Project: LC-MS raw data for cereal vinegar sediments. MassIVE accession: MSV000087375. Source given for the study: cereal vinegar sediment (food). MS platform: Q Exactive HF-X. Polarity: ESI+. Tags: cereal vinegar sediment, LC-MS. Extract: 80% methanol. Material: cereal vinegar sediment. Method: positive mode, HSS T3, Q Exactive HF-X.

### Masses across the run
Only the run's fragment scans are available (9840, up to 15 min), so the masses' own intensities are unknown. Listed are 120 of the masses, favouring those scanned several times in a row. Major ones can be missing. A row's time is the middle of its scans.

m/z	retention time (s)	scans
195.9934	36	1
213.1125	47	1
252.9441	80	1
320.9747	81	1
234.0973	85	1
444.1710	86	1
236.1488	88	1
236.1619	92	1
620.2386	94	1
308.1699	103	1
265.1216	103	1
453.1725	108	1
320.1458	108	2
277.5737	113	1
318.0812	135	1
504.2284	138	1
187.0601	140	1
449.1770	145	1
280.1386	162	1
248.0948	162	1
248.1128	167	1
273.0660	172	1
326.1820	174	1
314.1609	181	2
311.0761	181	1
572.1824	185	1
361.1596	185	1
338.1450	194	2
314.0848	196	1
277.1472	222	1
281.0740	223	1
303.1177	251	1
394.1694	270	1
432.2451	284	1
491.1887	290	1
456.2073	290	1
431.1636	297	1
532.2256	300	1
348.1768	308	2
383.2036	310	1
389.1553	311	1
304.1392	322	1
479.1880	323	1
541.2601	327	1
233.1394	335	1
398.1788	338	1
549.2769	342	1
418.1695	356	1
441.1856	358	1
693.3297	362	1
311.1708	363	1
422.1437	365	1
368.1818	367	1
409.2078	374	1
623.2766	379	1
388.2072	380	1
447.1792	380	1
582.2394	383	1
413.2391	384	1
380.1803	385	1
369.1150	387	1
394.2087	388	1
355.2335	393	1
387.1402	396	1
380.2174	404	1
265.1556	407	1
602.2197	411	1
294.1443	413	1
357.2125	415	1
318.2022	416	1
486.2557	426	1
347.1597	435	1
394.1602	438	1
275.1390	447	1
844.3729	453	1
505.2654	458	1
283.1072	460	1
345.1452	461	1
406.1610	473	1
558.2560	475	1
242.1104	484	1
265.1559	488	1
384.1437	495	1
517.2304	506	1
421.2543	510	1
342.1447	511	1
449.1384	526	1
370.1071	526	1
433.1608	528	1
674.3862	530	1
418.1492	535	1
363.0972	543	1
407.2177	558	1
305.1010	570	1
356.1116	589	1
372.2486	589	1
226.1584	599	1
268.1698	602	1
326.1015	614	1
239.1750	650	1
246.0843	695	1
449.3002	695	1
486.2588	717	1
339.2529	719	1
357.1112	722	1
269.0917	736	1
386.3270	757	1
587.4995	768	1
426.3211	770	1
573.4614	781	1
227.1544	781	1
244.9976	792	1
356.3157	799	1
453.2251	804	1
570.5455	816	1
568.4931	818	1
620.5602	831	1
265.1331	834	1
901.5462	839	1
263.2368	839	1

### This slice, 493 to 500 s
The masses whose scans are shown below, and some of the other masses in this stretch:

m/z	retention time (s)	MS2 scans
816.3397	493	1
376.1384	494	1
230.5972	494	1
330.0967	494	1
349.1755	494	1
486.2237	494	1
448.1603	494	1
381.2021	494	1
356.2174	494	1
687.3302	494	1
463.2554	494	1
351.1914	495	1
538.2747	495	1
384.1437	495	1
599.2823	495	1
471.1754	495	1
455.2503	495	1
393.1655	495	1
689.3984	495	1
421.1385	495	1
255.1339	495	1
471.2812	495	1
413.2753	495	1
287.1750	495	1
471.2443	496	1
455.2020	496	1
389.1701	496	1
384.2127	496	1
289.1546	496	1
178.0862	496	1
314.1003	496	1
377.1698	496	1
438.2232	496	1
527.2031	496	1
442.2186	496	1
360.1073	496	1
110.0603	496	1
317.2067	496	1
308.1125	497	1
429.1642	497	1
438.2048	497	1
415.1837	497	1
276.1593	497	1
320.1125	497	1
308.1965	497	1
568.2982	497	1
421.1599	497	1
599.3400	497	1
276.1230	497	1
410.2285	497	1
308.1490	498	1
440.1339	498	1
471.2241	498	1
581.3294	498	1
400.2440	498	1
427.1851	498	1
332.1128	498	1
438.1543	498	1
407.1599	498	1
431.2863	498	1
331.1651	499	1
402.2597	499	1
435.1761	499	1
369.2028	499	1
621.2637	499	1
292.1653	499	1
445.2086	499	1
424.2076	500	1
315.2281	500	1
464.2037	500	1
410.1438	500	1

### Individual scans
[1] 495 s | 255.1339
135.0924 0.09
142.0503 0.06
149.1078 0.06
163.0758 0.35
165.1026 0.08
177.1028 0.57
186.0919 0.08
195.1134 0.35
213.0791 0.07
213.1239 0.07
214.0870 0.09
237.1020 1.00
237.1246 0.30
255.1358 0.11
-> Ion C12H19N2O4+, likely [M+H]+ of C12H18N2O4; structure open. Confidence 0.82.
Annotated peaks: 255.1358 C12H19N2O4+ (precursor); 237.1246 C12H17N2O3+; 213.1239 C10H17N2O3+; 195.1134 C10H15N2O2+; 177.1028 C10H13N2O+; 165.1026 C9H13N2O+; 163.0758 C10H11O2+; 149.1078 C9H13N2+; 142.0503 C6H8NO3+; 135.0924 C8H11N2+

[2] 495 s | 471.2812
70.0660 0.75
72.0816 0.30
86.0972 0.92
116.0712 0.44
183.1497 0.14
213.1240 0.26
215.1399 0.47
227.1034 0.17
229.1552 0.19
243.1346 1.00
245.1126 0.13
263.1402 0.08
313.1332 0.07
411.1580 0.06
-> Ion C22H39N4O7+, likely [M+H]+ of C22H38N4O7; structure open. Confidence 0.96.
Annotated peaks: 263.1402 C14H19N2O3+; 243.1346 C11H19N2O4+; 229.1552 C11H21N2O3+; 227.1034 C10H15N2O4+; 215.1399 C10H19N2O3+; 213.1240 C10H17N2O3+; 183.1497 C10H19N2O+; 116.0712 C5H10NO2+; 86.0972 C5H12N+; 72.0816 C4H10N+; 70.0660 C4H8N+

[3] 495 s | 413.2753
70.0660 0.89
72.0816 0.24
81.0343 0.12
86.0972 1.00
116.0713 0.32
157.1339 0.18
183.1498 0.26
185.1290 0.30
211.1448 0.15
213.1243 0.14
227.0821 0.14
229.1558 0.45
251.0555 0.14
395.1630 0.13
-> Ion C20H37N4O5+, likely [M+H]+ of C20H36N4O5; structure open. Confidence 0.94. Class: Polypeptides.
Annotated peaks: 229.1558 C11H21N2O3+; 227.0821 C13H11N2O2+; 213.1243 C10H17N2O3+; 211.1448 C11H19N2O2+; 185.1290 C9H17N2O2+; 183.1498 C10H19N2O+; 157.1339 C8H17N2O+; 116.0713 C5H10NO2+; 86.0972 C5H12N+; 81.0343 C5H5O+; 72.0816 C4H10N+; 70.0660 C4H8N+

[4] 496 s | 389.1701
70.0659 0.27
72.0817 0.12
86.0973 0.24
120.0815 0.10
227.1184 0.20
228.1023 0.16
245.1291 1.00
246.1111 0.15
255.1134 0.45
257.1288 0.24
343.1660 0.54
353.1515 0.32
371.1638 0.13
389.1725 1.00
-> Formula only (level 4): C20H24N2O6, [M+H]+.
Annotated peaks: 389.1725 C20H25N2O6+ (precursor); 353.1515 C20H21N2O4+; 343.1660 C19H23N2O4+; 257.1288 C15H17N2O2+; 255.1134 C15H15N2O2+; 245.1291 C14H17N2O2+; 228.1023 C14H14NO2+; 227.1184 C14H15N2O+; 120.0815 C8H10N+; 86.0973 C5H12N+; 72.0817 C4H10N+; 70.0659 C4H8N+

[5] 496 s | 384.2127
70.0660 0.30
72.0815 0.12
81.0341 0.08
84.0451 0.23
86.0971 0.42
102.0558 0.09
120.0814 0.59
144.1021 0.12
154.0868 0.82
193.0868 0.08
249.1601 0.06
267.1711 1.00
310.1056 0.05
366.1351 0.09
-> Tentative composition C18H30N3O6+. Confidence 0.52.
Annotated peaks: 267.1711 C14H23N2O3+; 249.1601 C14H21N2O2+; 193.0868 C11H13O3+; 154.0868 C8H12NO2+; 144.1021 C7H14NO2+; 120.0814 C8H10N+; 102.0558 C4H8NO2+; 86.0971 C5H12N+; 84.0451 C4H6NO+; 81.0341 C5H5O+; 72.0815 C4H10N+; 70.0660 C4H8N+

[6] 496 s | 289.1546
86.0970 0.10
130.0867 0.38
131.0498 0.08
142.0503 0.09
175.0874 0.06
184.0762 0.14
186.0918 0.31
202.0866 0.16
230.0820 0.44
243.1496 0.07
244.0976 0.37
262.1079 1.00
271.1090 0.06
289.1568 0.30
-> Tentative composition C16H21N2O3+. This scan alone may not settle the call. Confidence 0.70.
Annotated peaks: 289.1568 C16H21N2O3+ (precursor); 244.0976 C14H14NO3+; 243.1496 C15H19N2O+; 230.0820 C13H12NO3+; 202.0866 C12H12NO2+; 186.0918 C12H12NO+; 184.0762 C12H10NO+; 175.0874 C10H11N2O+; 142.0503 C6H8NO3+; 131.0498 C9H7O+; 130.0867 C6H12NO2+; 86.0970 C5H12N+

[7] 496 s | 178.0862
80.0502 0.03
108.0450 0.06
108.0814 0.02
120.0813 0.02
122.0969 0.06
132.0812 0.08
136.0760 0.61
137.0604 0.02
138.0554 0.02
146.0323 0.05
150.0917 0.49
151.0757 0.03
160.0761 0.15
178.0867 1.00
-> Ion formula C10H12NO2+; adduct and structure open. Confidence 0.99.
Annotated peaks: 178.0867 C10H12NO2+ (precursor); 160.0761 C10H10NO+; 151.0757 C9H11O2+; 150.0917 C9H12NO+; 136.0760 C8H10NO+; 132.0812 C9H10N+; 122.0969 C8H12N+; 108.0450 C6H6NO+; 80.0502 C5H6N+

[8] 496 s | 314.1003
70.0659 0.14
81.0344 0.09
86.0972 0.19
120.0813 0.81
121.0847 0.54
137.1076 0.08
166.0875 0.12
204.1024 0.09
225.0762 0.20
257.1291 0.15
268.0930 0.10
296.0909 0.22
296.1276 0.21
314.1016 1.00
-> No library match. No confident formula. Losses from the precursor: H2O to 296.0909. Fragments with one fitting formula: 166.0875 C9H12NO2+, 137.1076 C8H13N2+, 120.0813 C8H10N+, 86.0972 C5H12N+, 81.0344 C5H5O+, 70.0659 C4H8N+.

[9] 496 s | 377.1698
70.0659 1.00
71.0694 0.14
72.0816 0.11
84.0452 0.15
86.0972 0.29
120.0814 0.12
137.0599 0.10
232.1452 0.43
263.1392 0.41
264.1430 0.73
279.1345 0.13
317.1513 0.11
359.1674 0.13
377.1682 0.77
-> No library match. No confident formula. Losses from the precursor: C2H4O2 to 317.1513. Fragments with one fitting formula: 120.0814 C8H10N+, 86.0972 C5H12N+, 84.0452 C4H6NO+, 72.0816 C4H10N+, 70.0659 C4H8N+.

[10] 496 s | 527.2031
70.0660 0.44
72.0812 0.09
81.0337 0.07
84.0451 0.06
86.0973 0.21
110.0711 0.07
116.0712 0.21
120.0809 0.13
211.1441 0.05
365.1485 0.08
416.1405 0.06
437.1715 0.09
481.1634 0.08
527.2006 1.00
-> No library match. No confident formula. Losses from the precursor: C2H6O to 481.1634. Fragments with one fitting formula: 120.0809 C8H10N+, 116.0712 C5H10NO2+, 86.0973 C5H12N+, 84.0451 C4H6NO+, 81.0337 C5H5O+, 72.0812 C4H10N+, 70.0660 C4H8N+.

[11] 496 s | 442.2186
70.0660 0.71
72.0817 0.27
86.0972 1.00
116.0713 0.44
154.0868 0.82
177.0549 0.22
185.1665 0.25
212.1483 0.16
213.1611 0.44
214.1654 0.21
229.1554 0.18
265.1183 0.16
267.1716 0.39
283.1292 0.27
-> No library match. Ranked ion formulas (unconfirmed): C20H32N3O8+ 0.22. Fragments with one fitting formula: 154.0868 C8H12NO2+, 116.0713 C5H10NO2+, 86.0972 C5H12N+, 70.0660 C4H8N+.

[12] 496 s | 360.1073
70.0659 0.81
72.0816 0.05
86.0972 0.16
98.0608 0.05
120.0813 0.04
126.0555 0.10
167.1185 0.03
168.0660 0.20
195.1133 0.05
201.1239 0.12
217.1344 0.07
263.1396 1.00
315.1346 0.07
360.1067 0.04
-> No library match. No confident formula. Fragments with one fitting formula: 168.0660 C8H10NO3+, 126.0555 C6H8NO2+, 86.0972 C5H12N+, 70.0659 C4H8N+.

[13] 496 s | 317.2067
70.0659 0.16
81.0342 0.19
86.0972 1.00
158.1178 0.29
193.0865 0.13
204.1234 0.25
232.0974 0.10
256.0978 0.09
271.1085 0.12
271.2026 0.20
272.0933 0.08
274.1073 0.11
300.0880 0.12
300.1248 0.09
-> Tentative composition C15H29N2O5+. Confidence 0.56.
Annotated peaks: 271.2026 C14H27N2O3+; 204.1234 C9H18NO4+; 158.1178 C8H16NO2+; 86.0972 C5H12N+; 81.0342 C5H5O+; 70.0659 C4H8N+

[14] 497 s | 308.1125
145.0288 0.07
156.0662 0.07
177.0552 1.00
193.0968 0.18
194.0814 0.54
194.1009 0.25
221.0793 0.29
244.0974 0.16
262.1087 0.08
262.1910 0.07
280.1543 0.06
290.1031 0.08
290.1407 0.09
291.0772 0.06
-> Ion C15H18NO6+, likely [M+H]+ of C15H17NO6; structure open. Confidence 0.82.
Annotated peaks: 290.1031 C15H16NO5+; 262.1087 C14H16NO4+; 244.0974 C14H14NO3+; 194.0814 C10H12NO3+; 177.0552 C10H9O3+; 156.0662 C7H10NO3+; 145.0288 C9H5O2+

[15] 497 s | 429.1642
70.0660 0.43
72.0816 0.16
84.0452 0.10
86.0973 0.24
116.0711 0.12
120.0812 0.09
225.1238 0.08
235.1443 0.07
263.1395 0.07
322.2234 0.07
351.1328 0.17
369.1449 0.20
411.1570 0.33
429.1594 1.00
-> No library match. Ranked ion formulas (unconfirmed): C22H25N2O7+ 0.23. Losses from the precursor: C2H4O2 to 369.1449. Fragments with one fitting formula: 120.0812 C8H10N+, 116.0711 C5H10NO2+, 86.0973 C5H12N+, 84.0452 C4H6NO+, 72.0816 C4H10N+, 70.0660 C4H8N+.

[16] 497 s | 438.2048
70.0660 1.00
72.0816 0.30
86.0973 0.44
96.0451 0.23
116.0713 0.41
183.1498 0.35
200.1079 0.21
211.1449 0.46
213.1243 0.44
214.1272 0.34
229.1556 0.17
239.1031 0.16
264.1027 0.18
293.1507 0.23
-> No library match. Ranked ion formulas (unconfirmed): C21H32N3O5S+ 0.10. Fragments with one fitting formula: 116.0713 C5H10NO2+, 96.0451 C5H6NO+, 86.0973 C5H12N+, 72.0816 C4H10N+, 70.0660 C4H8N+.

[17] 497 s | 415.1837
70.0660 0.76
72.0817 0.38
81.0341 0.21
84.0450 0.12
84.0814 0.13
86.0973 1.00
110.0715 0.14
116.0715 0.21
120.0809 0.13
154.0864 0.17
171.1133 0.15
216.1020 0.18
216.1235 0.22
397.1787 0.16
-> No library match. No confident formula. Fragments with one fitting formula: 171.1133 C8H15N2O2+, 120.0809 C8H10N+, 116.0715 C5H10NO2+, 110.0715 C5H8N3+, 86.0973 C5H12N+, 84.0814 C5H10N+, 84.0450 C4H6NO+, 81.0341 C5H5O+, 70.0660 C4H8N+.

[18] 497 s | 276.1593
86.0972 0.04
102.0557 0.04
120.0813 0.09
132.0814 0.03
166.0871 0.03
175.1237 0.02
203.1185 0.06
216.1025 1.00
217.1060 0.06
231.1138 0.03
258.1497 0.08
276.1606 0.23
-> Ion C16H22NO3+, likely [M+H]+ of C16H21NO3; structure open. Confidence 0.74.
Annotated peaks: 276.1606 C16H22NO3+ (precursor); 258.1497 C16H20NO2+; 216.1025 C13H14NO2+; 120.0813 C8H10N+; 86.0972 C5H12N+

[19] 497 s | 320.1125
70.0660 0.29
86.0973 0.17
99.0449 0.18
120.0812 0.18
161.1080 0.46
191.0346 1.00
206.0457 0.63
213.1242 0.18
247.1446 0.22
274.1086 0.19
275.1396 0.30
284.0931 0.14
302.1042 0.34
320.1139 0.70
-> Ion formula C16H18NO6+; adduct and structure open. Confidence 0.99.
Annotated peaks: 320.1139 C16H18NO6+ (precursor); 302.1042 C16H16NO5+; 284.0931 C16H14NO4+; 274.1086 C15H16NO4+; 206.0457 C10H8NO4+; 191.0346 C10H7O4+; 120.0812 C8H10N+; 99.0449 C5H7O2+; 86.0973 C5H12N+; 70.0660 C4H8N+

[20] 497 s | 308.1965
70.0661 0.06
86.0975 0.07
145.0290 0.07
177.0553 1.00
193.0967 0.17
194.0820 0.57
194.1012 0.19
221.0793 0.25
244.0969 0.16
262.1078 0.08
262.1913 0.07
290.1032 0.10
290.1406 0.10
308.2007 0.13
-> Tentative composition C16H26N3O3+. This spectrum alone may not be enough to confirm it. Confidence 0.76.
Annotated peaks: 308.2007 C16H26N3O3+ (precursor); 194.0820 C10H12NO3+; 177.0553 C10H9O3+; 145.0290 C9H5O2+; 86.0975 C5H12N+; 70.0661 C4H8N+

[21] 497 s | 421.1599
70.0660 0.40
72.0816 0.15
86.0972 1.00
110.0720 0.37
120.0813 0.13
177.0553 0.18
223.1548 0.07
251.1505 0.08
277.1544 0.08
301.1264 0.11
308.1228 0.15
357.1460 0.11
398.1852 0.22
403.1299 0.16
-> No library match. No confident formula. Losses from the precursor: CH2O2 + H2O to 357.1460. Fragments with one fitting formula: 120.0813 C8H10N+, 110.0720 C5H8N3+, 86.0972 C5H12N+, 72.0816 C4H10N+, 70.0660 C4H8N+.

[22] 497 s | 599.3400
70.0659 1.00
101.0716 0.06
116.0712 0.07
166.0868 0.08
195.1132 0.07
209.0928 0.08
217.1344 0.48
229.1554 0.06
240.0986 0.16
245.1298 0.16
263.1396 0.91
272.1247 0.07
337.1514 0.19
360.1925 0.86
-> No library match. Ranked ion formulas (unconfirmed): C27H47N6O9+ 0.30. Fragments with one fitting formula: 116.0712 C5H10NO2+, 101.0716 C4H9N2O+, 70.0659 C4H8N+.

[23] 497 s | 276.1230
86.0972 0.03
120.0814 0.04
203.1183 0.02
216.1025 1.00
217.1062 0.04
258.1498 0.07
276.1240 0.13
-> Ion formula C15H18NO4+; adduct and structure open. Confidence 1.00. Class: Carboxylic acids and derivatives.
Annotated peaks: 276.1240 C15H18NO4+ (precursor); 216.1025 C13H14NO2+

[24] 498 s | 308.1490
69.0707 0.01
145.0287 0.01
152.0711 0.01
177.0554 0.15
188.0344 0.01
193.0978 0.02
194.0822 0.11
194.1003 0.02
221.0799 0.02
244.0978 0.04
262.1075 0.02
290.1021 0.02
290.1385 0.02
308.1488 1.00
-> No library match. Ranked ion formulas (unconfirmed): C16H22NO5+ 0.92. Under C16H22NO5+: fragment formulas: 244.0978 C14H14NO3+, 194.0822 C10H12NO3+, 177.0554 C10H9O3+, 152.0711 C8H10NO2+, 145.0287 C9H5O2+, 69.0707 C5H9+. Losses from the precursor: C2H6O to 262.1075.

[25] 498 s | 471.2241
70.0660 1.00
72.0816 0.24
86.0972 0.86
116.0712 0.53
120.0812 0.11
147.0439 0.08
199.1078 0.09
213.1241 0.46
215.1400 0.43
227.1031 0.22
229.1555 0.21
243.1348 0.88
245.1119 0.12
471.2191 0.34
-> Tentative composition C24H31N4O6+. Confidence 0.62.
Annotated peaks: 243.1348 C11H19N2O4+; 229.1555 C11H21N2O3+; 227.1031 C10H15N2O4+; 215.1400 C10H19N2O3+; 213.1241 C10H17N2O3+; 199.1078 C9H15N2O3+; 147.0439 C9H7O2+; 120.0812 C8H10N+; 116.0712 C5H10NO2+; 86.0972 C5H12N+; 72.0816 C4H10N+; 70.0660 C4H8N+
Chance of each structure for C24H30N4O6 [M+H]+: 13% O=C1CCC(C(=O)NC(Cc2ccccc2)C(=O)N2CCCC2C(=O)N2CCCC2C(=O)O)N1 (in silico); 87% something else

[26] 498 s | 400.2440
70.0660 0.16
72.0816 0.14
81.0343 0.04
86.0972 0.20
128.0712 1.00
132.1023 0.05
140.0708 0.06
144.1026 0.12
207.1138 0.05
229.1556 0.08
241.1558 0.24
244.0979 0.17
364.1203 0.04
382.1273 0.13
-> Ion C19H34N3O6+, likely [M+H]+ of C19H33N3O6; structure open. Confidence 0.98.
Annotated peaks: 241.1558 C12H21N2O3+; 229.1556 C11H21N2O3+; 207.1138 C11H15N2O2+; 144.1026 C7H14NO2+; 140.0708 C7H10NO2+; 132.1023 C6H14NO2+; 128.0712 C6H10NO2+; 86.0972 C5H12N+; 81.0343 C5H5O+; 72.0816 C4H10N+; 70.0660 C4H8N+

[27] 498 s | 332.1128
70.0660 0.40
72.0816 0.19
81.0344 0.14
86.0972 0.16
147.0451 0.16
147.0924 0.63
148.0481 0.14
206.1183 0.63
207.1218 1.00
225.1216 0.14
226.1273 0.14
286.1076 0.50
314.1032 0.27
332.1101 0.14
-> Tentative composition C17H18NO6+.

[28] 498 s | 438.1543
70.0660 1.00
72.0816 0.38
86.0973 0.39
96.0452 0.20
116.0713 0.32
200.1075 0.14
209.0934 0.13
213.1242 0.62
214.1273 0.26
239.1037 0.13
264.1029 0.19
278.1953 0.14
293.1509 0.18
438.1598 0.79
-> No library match. Ranked ion formulas (unconfirmed): C16H28N3O9S+ 0.57. Under C16H28N3O9S+: fragments: 293.1509 C15H21N2O4+, 264.1029 C9H18N3O4S+, 239.1037 C11H15N2O4+, 213.1242 C10H17N2O3+, 209.0934 C10H13N2O3+, 200.1075 C13H14NO+, 116.0713 C5H10NO2+, 96.0452 C5H6NO+, 86.0973 C5H12N+, 72.0816 C4H10N+, 70.0660 C4H8N+.

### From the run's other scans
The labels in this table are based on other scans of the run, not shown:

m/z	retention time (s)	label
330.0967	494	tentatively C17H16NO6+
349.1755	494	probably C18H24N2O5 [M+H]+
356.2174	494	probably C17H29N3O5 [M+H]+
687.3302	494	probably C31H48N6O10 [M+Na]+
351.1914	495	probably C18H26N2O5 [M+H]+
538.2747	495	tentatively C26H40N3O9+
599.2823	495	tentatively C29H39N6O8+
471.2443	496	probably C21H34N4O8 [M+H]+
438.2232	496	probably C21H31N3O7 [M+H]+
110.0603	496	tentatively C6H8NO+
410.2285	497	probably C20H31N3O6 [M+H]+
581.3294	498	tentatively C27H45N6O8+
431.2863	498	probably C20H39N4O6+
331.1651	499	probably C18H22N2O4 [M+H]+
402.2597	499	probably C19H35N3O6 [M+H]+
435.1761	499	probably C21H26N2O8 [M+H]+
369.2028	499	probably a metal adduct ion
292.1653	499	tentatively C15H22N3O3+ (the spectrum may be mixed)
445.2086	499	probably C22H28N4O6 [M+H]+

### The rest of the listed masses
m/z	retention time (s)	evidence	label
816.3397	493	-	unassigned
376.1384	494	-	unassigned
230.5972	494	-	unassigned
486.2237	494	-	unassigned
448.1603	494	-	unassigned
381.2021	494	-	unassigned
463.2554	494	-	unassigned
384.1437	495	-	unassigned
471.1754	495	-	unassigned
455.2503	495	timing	probably [M+NH4]+ of the molecule that gives 438.2232 (C21H31N3O7)
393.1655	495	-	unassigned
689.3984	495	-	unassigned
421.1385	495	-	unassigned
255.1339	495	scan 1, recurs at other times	probably C12H18N2O4 [M+H]+ (perhaps background, or a peak's tail)
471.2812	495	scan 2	probably C22H38N4O7 [M+H]+
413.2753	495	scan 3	probably C20H36N4O5 [M+H]+
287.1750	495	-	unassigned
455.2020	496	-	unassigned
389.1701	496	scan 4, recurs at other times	probably C20H24N2O6 [M+H]+ (perhaps background, or a peak's tail)
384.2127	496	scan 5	tentatively C18H30N3O6+
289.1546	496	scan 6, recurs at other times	tentatively C16H21N2O3+ (perhaps background, or a peak's tail)
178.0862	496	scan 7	C10H12NO2+
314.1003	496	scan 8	unassigned
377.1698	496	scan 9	unassigned
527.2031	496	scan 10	unassigned
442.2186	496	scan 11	unassigned
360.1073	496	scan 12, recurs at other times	unassigned (perhaps background, or a peak's tail)
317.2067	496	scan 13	tentatively C15H29N2O5+
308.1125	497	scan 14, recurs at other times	probably C15H17NO6 [M+H]+ (perhaps background, or a peak's tail)
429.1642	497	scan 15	unassigned
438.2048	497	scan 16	unassigned
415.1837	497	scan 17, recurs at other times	unassigned (perhaps background, or a peak's tail)
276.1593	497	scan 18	probably C16H21NO3 [M+H]+
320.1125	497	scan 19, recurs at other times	C16H18NO6+ (perhaps background, or a peak's tail)
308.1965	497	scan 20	tentatively C16H26N3O3+
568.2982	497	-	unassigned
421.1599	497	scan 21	unassigned
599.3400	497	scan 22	unassigned
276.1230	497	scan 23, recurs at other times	C15H18NO4+ (perhaps background, or a peak's tail)
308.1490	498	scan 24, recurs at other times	unassigned (perhaps background, or a peak's tail)
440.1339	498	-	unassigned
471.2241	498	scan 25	tentatively C24H31N4O6+
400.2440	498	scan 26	probably C19H33N3O6 [M+H]+
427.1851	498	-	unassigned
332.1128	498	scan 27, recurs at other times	tentatively C17H18NO6+ (perhaps background, or a peak's tail)
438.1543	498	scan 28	unassigned
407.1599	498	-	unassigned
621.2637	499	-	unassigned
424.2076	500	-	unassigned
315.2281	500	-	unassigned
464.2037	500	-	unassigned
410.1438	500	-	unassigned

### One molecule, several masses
- At 496 s, 2 masses probably come from one molecule, C21H31N3O7: 438.2232 [M+H]+ and 455.2503 [M+NH4]+.